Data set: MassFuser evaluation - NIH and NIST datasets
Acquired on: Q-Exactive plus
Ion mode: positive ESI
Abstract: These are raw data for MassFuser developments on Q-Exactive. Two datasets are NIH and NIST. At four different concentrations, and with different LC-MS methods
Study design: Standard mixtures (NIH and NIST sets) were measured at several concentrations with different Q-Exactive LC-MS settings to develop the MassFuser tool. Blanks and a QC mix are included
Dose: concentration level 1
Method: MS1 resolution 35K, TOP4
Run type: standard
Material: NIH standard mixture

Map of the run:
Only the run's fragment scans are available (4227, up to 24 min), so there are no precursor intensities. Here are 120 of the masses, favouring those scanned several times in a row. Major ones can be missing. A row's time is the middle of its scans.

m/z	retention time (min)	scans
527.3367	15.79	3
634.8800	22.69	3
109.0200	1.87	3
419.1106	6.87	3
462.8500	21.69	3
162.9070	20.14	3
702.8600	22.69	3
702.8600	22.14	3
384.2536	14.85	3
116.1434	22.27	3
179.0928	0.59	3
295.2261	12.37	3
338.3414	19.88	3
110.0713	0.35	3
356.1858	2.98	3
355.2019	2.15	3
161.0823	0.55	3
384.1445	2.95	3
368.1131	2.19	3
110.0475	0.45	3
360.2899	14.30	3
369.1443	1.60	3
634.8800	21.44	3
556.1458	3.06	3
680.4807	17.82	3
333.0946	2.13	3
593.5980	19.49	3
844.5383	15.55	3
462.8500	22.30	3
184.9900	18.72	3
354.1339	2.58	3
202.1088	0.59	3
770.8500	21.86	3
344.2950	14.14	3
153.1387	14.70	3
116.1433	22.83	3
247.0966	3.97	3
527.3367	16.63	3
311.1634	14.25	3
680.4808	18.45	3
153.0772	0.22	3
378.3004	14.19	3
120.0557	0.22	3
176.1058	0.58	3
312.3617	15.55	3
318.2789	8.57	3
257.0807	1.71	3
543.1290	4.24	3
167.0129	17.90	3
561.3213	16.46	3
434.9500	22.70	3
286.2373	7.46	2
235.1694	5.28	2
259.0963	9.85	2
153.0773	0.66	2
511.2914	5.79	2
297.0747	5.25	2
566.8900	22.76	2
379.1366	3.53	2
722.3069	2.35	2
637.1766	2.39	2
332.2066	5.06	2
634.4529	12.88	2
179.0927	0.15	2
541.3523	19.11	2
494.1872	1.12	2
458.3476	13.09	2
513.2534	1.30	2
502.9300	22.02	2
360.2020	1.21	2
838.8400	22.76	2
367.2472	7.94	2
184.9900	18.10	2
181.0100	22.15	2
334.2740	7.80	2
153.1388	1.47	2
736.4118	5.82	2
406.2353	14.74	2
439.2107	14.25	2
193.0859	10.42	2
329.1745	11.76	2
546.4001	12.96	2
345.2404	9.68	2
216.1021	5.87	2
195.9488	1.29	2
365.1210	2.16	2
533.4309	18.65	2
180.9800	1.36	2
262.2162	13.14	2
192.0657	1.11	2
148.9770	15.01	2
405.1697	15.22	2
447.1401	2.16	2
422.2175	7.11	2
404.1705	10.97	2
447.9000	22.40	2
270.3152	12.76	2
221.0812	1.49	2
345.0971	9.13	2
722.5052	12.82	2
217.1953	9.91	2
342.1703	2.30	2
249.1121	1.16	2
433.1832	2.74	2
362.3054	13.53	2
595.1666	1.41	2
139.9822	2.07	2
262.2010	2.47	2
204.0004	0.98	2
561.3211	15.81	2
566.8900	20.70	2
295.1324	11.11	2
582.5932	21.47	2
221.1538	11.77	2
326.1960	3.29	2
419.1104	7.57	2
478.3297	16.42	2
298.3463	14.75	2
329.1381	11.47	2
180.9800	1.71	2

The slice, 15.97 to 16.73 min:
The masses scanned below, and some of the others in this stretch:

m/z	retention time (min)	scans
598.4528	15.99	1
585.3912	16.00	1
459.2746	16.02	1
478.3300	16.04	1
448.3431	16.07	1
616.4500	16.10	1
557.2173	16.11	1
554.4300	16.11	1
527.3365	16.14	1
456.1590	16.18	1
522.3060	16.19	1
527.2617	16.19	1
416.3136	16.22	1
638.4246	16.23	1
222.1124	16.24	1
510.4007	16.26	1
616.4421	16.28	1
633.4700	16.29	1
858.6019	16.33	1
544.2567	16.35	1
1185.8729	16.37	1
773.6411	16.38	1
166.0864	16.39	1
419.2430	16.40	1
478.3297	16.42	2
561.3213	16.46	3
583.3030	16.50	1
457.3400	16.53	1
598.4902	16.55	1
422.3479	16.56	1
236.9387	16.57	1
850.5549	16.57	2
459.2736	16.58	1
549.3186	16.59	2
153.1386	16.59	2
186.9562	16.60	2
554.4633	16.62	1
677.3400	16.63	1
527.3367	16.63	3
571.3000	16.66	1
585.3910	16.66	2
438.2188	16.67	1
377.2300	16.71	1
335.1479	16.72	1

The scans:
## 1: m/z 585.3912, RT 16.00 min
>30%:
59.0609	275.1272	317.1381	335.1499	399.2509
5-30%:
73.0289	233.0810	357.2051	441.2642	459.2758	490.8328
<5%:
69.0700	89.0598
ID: Fragments with one fitting formula: 73.0289 C3H5O2+, 59.0609 C2H7N2+. Ranked ion formulas (unconfirmed): C34H53N2O6+, score 0.19.

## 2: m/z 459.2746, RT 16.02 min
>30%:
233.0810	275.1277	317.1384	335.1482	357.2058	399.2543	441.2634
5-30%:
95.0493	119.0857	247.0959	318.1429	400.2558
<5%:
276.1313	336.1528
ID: The ion is C27H39O6+.
Peaks: 95.0493 C6H7O+ | 119.0857 C9H11+ | 233.0810 C13H13O4+ | 247.0959 C14H15O4+ | 275.1277 C16H19O4+ | 317.1384 C18H21O5+ | 335.1482 C18H23O6+ | 357.2058 C22H29O4+ | 399.2543 C25H35O4+ (loss of C2H4O2) | 441.2634 C27H37O5+ (loss of H2O)

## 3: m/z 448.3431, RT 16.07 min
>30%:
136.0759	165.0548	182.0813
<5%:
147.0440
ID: Level 2: C27H45NO4 | [M+H]+ | CCCCCCCCCCCCCCCCCC(=O)NC(Cc1ccc(O)cc1)C(=O)O Branching and double-bond position are not determined by this spectrum.
Peaks: 136.0759 C8H10NO+ | 147.0440 C9H7O2+ | 165.0548 C9H9O3+ | 182.0813 C9H12NO3+

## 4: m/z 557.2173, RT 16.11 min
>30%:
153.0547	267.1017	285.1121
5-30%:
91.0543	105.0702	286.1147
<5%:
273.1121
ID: Likely formula C33H32O8 ([M+H]+, ion C33H33O8+).
Ranked candidates for C33H32O8 [M+H]+: 46% Piperaduncin c, COc1cc(O)c(C(=O)CCc2ccccc2)c(O)c1Cc1c(OC)cc(O)c(C(=O)CCc2ccccc2)c1O | 54% something else
Peaks: 91.0543 C7H7+ | 105.0702 C8H9+ | 153.0547 C8H9O3+ | 267.1017 C17H15O3+ | 273.1121 C16H17O4+ | 285.1121 C17H17O4+

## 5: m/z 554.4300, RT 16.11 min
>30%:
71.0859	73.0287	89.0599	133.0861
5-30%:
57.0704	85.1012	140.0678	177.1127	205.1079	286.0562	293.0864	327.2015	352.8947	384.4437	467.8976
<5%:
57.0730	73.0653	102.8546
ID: Fragments with one fitting formula: 133.0861 C6H13O3+, 89.0599 C4H9O2+, 85.1012 C6H13+, 73.0287 C3H5O2+, 71.0859 C5H11+, 57.0704 C4H9+. Possible markers: 133.0861 (polyethylene glycol unit), 89.0599 (polyethylene glycol unit).

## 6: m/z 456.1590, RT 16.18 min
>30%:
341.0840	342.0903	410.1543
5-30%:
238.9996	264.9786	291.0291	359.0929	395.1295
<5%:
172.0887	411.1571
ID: Best formula C23H25N3O5S as [M+H]+; not identified further.
Peaks: 341.0840 C19H17O4S+ | 359.0929 C17H17N3O4S+• | 395.1295 C21H21N3O3S+• | 410.1543 C22H24N3O3S+ (loss of CH2O2)

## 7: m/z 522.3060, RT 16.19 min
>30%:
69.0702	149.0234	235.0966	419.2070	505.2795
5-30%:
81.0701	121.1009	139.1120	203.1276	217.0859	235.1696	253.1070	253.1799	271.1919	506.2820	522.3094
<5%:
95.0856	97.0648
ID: Likely formula C28H40O8 ([M+NH4]+, ion C28H44NO8+).
Ranked candidates for C28H40O8 [M+NH4]+: 21% CC1(C)COC(=O)CCCCCCCCC(=O)OCC(C)(C)COC(=O)c2cccc(c2)C(=O)OC1 | 79% something else
Peaks: 69.0702 C5H9+ | 81.0701 C6H9+ | 95.0856 C7H11+ | 97.0648 C6H9O+ | 121.1009 C9H13+ | 139.1120 C9H15O+ | 149.0234 C8H5O3+ | 203.1276 C10H19O4+ | 217.0859 C13H13O3+ | 235.0966 C13H15O4+ | 235.1696 C15H23O2+ | 253.1070 C13H17O5+ | 253.1799 C15H25O3+ | 419.2070 C23H31O7+ | 505.2795 C28H41O8+ (loss of NH3) | 522.3094 C28H44NO8+ precursor

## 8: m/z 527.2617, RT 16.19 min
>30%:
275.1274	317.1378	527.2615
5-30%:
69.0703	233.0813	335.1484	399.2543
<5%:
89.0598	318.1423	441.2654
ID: Elutes with scan 7, and the two masses fit one molecule, C28H40O8, as [M+NH4]+ there and [M+Na]+ here. The ion is then C28H40NaO8+.
Peaks: 69.0703 C5H9+ | 233.0813 C13H13O4+ | 275.1274 C16H19O4+ | 317.1378 C18H21O5+ | 335.1484 C18H23O6+ | 399.2543 C25H35O4+ | 441.2654 C27H37O5+ (loss of CH3NaO3) | 527.2615 C28H40NaO8+ precursor

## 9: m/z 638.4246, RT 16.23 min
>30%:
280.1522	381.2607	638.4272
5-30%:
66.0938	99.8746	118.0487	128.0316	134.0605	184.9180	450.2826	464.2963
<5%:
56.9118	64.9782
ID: Likely formula C33H61NO9 ([M+Na]+, ion C33H61NNaO9+). Another ion of the same compound would help confirm this.
Peaks: 128.0316 C3H7NNaO3+ | 134.0605 C8H8NO+ | 280.1522 C13H23NNaO4+ | 381.2607 C20H38NaO5+ | 450.2826 C23H41NNaO6+ | 638.4272 C33H61NNaO9+ precursor

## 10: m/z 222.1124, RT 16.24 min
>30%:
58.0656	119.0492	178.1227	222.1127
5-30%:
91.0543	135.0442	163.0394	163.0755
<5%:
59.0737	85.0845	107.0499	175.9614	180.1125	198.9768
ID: The ion is C12H16NO3+.
Ranked candidates for C12H16NO3 [M]+: 9% C[N+](C)(C)CC(=O)c1ccc(C(=O)O)cc1 (in silico) | 7% C[N+](C)(C)C(C(=O)O)C(=O)c1ccccc1 (in silico) | 84% something else
Peaks: 58.0656 C3H8N+ | 91.0543 C7H7+ | 107.0499 C7H7O+ | 119.0492 C8H7O+ | 135.0442 C8H7O2+ (loss of C4H9NO) | 163.0394 C9H7O3+ (loss of C3H9N) | 163.0755 C10H11O2+ (loss of C2H5NO) | 178.1227 C11H16NO+ (loss of CO2) | 222.1127 C12H16NO3+ precursor

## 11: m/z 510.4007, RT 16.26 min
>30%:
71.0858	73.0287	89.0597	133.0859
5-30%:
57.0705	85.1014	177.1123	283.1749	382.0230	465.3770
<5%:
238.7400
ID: Likely formula C26H52O8 ([M+NH4]+, ion C26H56NO8+).
Ranked candidates for C26H52O8 [M+NH4]+: 5% CCCCCCCCCCCCCOCCOCCOCCOCCOCCOCCOC=O (in silico) | 5% CCCCCCCCCCCCCC(=O)OCCOCCOCCOCCOCCOCCO | 90% something else
Peaks: 57.0705 C4H9+ | 71.0858 C5H11+ | 73.0287 C3H5O2+ | 85.1014 C6H13+ | 89.0597 C4H9O2+ | 133.0859 C6H13O3+ | 177.1123 C8H17O4+ | 283.1749 C12H27O7+ | 465.3770 C25H53O7+ (loss of CH3NO)

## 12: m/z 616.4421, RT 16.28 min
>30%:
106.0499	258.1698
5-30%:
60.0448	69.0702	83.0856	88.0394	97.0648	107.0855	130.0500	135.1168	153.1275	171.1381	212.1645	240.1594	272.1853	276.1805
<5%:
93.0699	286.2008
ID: Appears at about the same time as scan 9, and together they fit one molecule, C33H61NO9, as [M+Na]+ there and [M+H]+ here. So this ion is probably C33H62NO9+.
Peaks: 60.0448 C2H6NO+ | 69.0702 C5H9+ | 83.0856 C6H11+ | 88.0394 C3H6NO2+ | 93.0699 C7H9+ | 97.0648 C6H9O+ | 106.0499 C3H8NO3+ | 107.0855 C8H11+ | 130.0500 C5H8NO3+ | 135.1168 C10H15+ | 153.1275 C10H17O+ | 171.1381 C10H19O2+ | 212.1645 C12H22NO2+ | 240.1594 C13H22NO3+ | 258.1698 C13H24NO4+ | 272.1853 C14H26NO4+ | 276.1805 C13H26NO5+ | 286.2008 C15H28NO4+

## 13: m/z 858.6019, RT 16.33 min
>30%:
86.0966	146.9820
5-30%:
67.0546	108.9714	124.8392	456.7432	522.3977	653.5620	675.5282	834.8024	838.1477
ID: Fragments with one fitting formula: 86.0966 C5H12N+, 67.0546 C5H7+. Possible markers: 86.0966 (leucine or isoleucine immonium).

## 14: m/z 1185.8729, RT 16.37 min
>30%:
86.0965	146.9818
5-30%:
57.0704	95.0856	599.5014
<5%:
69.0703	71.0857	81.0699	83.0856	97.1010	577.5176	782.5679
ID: Fragments with one fitting formula: 95.0856 C7H11+, 86.0965 C5H12N+, 57.0704 C4H9+. Possible markers: 86.0965 (leucine or isoleucine immonium).

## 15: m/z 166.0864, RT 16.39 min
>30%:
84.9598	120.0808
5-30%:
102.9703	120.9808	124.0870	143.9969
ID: The ion is C9H12NO2+. Much of the strong signal is not assigned to this ion.

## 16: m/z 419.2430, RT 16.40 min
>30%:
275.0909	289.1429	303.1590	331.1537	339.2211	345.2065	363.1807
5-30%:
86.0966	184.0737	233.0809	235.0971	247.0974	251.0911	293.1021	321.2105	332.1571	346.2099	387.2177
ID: Precursor loses CH4O to 387.2177, C4H8 to 363.1807. Fragments with one fitting formula: 86.0966 C5H12N+.

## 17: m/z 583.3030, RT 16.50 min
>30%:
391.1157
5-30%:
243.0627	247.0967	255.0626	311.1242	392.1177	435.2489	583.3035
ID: Likely formula C35H44O6 ([M+Na]+, ion C35H44NaO6+).
Peaks: 243.0627 C12H12NaO4+ | 247.0967 C14H15O4+ | 255.0626 C13H12NaO4+ | 311.1242 C17H20NaO4+ | 391.1157 C21H20NaO6+ | 583.3035 C35H44NaO6+ precursor

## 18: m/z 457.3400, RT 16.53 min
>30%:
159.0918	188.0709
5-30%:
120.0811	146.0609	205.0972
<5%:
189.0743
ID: [M+H]+ of C28H44N2O3; a weak lead is 2-(heptadecanoylamino)-3-(1H-indol-3-yl)propanoic acid, CCCCCCCCCCCCCCCCC(=O)NC(Cc1c[nH]c2ccccc12)C(=O)O or something close to it. The candidate was generated in silico.
Peaks: 120.0811 C8H10N+ | 146.0609 C9H8NO+ | 159.0918 C10H11N2+ | 188.0709 C11H10NO2+ | 205.0972 C11H13N2O2+

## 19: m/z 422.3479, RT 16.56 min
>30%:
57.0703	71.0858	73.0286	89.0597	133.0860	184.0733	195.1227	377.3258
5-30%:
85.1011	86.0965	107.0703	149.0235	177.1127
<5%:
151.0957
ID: Precursor loses CH3NO to 377.3258. Ranked ion formulas (unconfirmed): C22H48NO6+, score 0.74. Under C22H48NO6+: assigned ions: 377.3258 C21H45O5+, 195.1227 C8H19O5+, 151.0957 C6H15O4+, 107.0703 C4H11O3+, 85.1011 C6H13+, 73.0286 C3H5O2+, 71.0858 C5H11+, 57.0703 C4H9+.

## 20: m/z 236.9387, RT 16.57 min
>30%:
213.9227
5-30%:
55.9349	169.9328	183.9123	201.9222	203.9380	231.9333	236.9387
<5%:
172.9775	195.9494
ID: Likely inorganic or metal-containing ion.

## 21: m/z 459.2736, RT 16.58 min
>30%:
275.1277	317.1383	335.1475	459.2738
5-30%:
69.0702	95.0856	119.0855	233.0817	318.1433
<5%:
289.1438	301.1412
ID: Likely formula C27H38O6 ([M+H]+, ion C27H39O6+).
Peaks: 69.0702 C5H9+ | 95.0856 C7H11+ | 119.0855 C9H11+ | 233.0817 C13H13O4+ | 275.1277 C16H19O4+ | 289.1438 C17H21O4+ | 317.1383 C18H21O5+ | 459.2738 C27H39O6+ precursor

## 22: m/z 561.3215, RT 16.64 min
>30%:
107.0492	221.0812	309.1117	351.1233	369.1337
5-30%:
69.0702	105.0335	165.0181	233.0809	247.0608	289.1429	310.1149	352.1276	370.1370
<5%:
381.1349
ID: Comes out with scan 17, and the two masses fit one molecule, C35H44O6, as [M+Na]+ there and [M+H]+ here. That would make the ion C35H45O6+.
Ranked candidates for C35H44O6 [M+H]+: 29% Brasiliensophyllic acid b, C=C(C)C1CC(CC2(CC=C(C)C)C(=O)C3=C(OC(C)C(C)C3=O)C(C(CC(=O)O)c3ccccc3)=C2O)C1(C)C | 22% C=C(C)C(CC=C(C)C)CC1(CC=C(C)C)C(=O)C(C(CC(=O)O)c2ccccc2)=C(O)C2=C1OC(C)C(C)C2=O | 49% something else
Peaks: 69.0702 C5H9+ | 105.0335 C7H5O+ | 107.0492 C7H7O+ | 165.0181 C8H5O4+ | 221.0812 C12H13O4+ | 233.0809 C13H13O4+ | 247.0608 C13H11O5+ | 289.1429 C17H21O4+ | 309.1117 C19H17O4+ | 351.1233 C21H19O5+ | 369.1337 C21H21O6+ | 381.1349 C22H21O6+

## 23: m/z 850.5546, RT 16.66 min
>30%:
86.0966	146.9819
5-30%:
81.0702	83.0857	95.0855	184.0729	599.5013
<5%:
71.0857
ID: Fragments with one fitting formula: 95.0855 C7H11+, 86.0966 C5H12N+, 83.0857 C6H11+, 81.0702 C6H9+.

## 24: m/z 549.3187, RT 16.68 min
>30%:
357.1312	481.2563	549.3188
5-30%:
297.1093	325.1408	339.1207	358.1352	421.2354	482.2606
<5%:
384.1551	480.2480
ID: [M+Na]+ of C32H46O6; a weak lead is C=C(C)C(CC=C(C)C)CC1(CC=C(C)C)C(=O)C2=C(OC(C)C(C)C2=O)C(C(CCC)CC(=O)O)=C1O or something close to it.
Ranked candidates for C32H46O6 [M+Na]+: 12% C=C(C)C(CC=C(C)C)CC1(CC=C(C)C)C(=O)C2=C(OC(C)C(C)C2=O)C(C(CCC)CC(=O)O)=C1O | 12% C=C(C)CCC1(CC2CC(C(=C)C)C2(C)C)C(=O)C2=C(OC(C)C(C)C2=O)C(C(CCC)CC(=O)O)=C1O | 7% C=C(C)C1C(CC2(CC=C(C)C)C(=O)C(C(CCC)CC(=O)O)=C3OC(C)(C)CC(=O)C3=C2O)CC1(C)C | 6% C=C(C)CCC(CC1(CC=C(C)C)C(=O)C(C(CCC)CC(=O)O)=C(O)C2=C1OC(C)C(C)C2=O)C(=C)C | 63% something else
Peaks: 297.1093 C16H18NaO4+ | 325.1408 C18H22NaO4+ | 339.1207 C18H20NaO5+ | 357.1312 C18H22NaO6+ | 421.2354 C25H34NaO4+ | 481.2563 C27H38NaO6+ (loss of C5H8) | 549.3188 C32H46NaO6+ precursor

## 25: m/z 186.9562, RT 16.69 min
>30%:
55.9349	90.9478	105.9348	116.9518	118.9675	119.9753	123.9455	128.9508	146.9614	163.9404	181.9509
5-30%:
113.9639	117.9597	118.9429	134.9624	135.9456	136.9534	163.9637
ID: Likely inorganic or metal-containing ion.

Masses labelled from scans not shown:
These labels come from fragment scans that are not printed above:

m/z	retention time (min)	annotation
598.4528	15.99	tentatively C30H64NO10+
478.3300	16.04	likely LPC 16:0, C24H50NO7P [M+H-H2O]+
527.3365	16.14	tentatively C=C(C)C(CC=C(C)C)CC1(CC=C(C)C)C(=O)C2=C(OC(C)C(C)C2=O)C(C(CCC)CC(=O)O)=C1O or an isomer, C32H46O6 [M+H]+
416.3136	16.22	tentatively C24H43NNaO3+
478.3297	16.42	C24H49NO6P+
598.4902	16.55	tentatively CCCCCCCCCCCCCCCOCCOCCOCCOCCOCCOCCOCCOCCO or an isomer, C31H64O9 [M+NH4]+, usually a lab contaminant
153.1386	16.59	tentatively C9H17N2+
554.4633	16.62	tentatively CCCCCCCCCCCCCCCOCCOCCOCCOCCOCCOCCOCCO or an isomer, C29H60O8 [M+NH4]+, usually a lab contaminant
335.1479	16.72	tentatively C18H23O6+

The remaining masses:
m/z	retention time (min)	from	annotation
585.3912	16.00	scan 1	unassigned
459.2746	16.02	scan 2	C27H39O6+
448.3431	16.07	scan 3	putatively CCCCCCCCCCCCCCCCCC(=O)NC(Cc1ccc(O)cc1)C(=O)O or an isomer, C27H45NO4 [M+H]+
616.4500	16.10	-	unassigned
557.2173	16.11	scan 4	probably C33H32O8 [M+H]+
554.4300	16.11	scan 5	unassigned
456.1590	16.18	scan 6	probably C23H25N3O5S [M+H]+
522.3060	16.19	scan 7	probably C28H40O8 [M+NH4]+
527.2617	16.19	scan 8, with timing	probably [M+Na]+ of the molecule that gives 522.3060 (C28H40O8)
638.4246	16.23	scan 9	probably C33H61NO9 [M+Na]+
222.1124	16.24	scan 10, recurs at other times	C12H16NO3+ (perhaps background, or a peak's tail)
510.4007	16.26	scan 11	probably C26H52O8 [M+NH4]+
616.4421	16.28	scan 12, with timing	probably [M+H]+ of the molecule that gives 638.4246 (C33H61NO9)
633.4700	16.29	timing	probably [M+NH4]+ of the molecule that gives 638.4246 (C33H61NO9)
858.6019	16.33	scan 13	unassigned
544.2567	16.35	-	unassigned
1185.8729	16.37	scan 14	unassigned
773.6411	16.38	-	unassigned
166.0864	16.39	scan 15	probably C9H12NO2+ (the spectrum may be mixed)
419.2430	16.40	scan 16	unassigned
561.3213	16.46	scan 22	probably C35H44O6 [M+H]+
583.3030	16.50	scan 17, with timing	probably [M+Na]+ of the molecule that gives 561.3213 (C35H44O6)
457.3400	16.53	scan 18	tentatively 2-(heptadecanoylamino)-3-(1H-indol-3-yl)propanoic acid or an isomer, C28H44N2O3 [M+H]+
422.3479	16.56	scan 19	unassigned
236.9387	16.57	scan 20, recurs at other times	probably an inorganic or metal-containing ion (perhaps background, or a peak's tail)
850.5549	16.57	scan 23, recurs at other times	unassigned (perhaps background, or a peak's tail)
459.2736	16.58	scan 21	probably C27H38O6 [M+H]+
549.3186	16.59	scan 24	tentatively C=C(C)C(CC=C(C)C)CC1(CC=C(C)C)C(=O)C2=C(OC(C)C(C)C2=O)C(C(CCC)CC(=O)O)=C1O or an isomer, C32H46O6 [M+Na]+
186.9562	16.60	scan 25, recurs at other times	probably an inorganic or metal-containing ion (perhaps background, or a peak's tail)
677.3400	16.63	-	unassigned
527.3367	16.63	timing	probably [M+H]+ of the molecule that gives 549.3186 (C32H46O6)
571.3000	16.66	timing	probably [M+2Na-H]+ of the molecule that gives 549.3186 (C32H46O6)
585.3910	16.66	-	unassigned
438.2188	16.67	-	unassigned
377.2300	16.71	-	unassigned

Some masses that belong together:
- At 16.19 min, 2 masses probably come from one molecule, C28H40O8: 522.3060 [M+NH4]+ and 527.2617 [M+Na]+.
- At 16.23 min, 3 masses probably come from one molecule, C33H61NO9: 638.4246 [M+Na]+, 616.4421 [M+H]+ and 633.4700 [M+NH4]+.
- At 16.46 min, 2 masses probably come from one molecule, C35H44O6: 561.3213 [M+H]+ and 583.3030 [M+Na]+.
- At 16.59 min, 3 masses probably come from one molecule, tentatively C=C(C)C(CC=C(C)C)CC1(CC=C(C)C)C(=O)C2=C(OC(C)C(C)C2=O)C(C(CCC)CC(=O)O)=C1O or an isomer (C32H46O6): 549.3186 [M+Na]+, 527.3367 [M+H]+ and 571.3000 [M+2Na-H]+.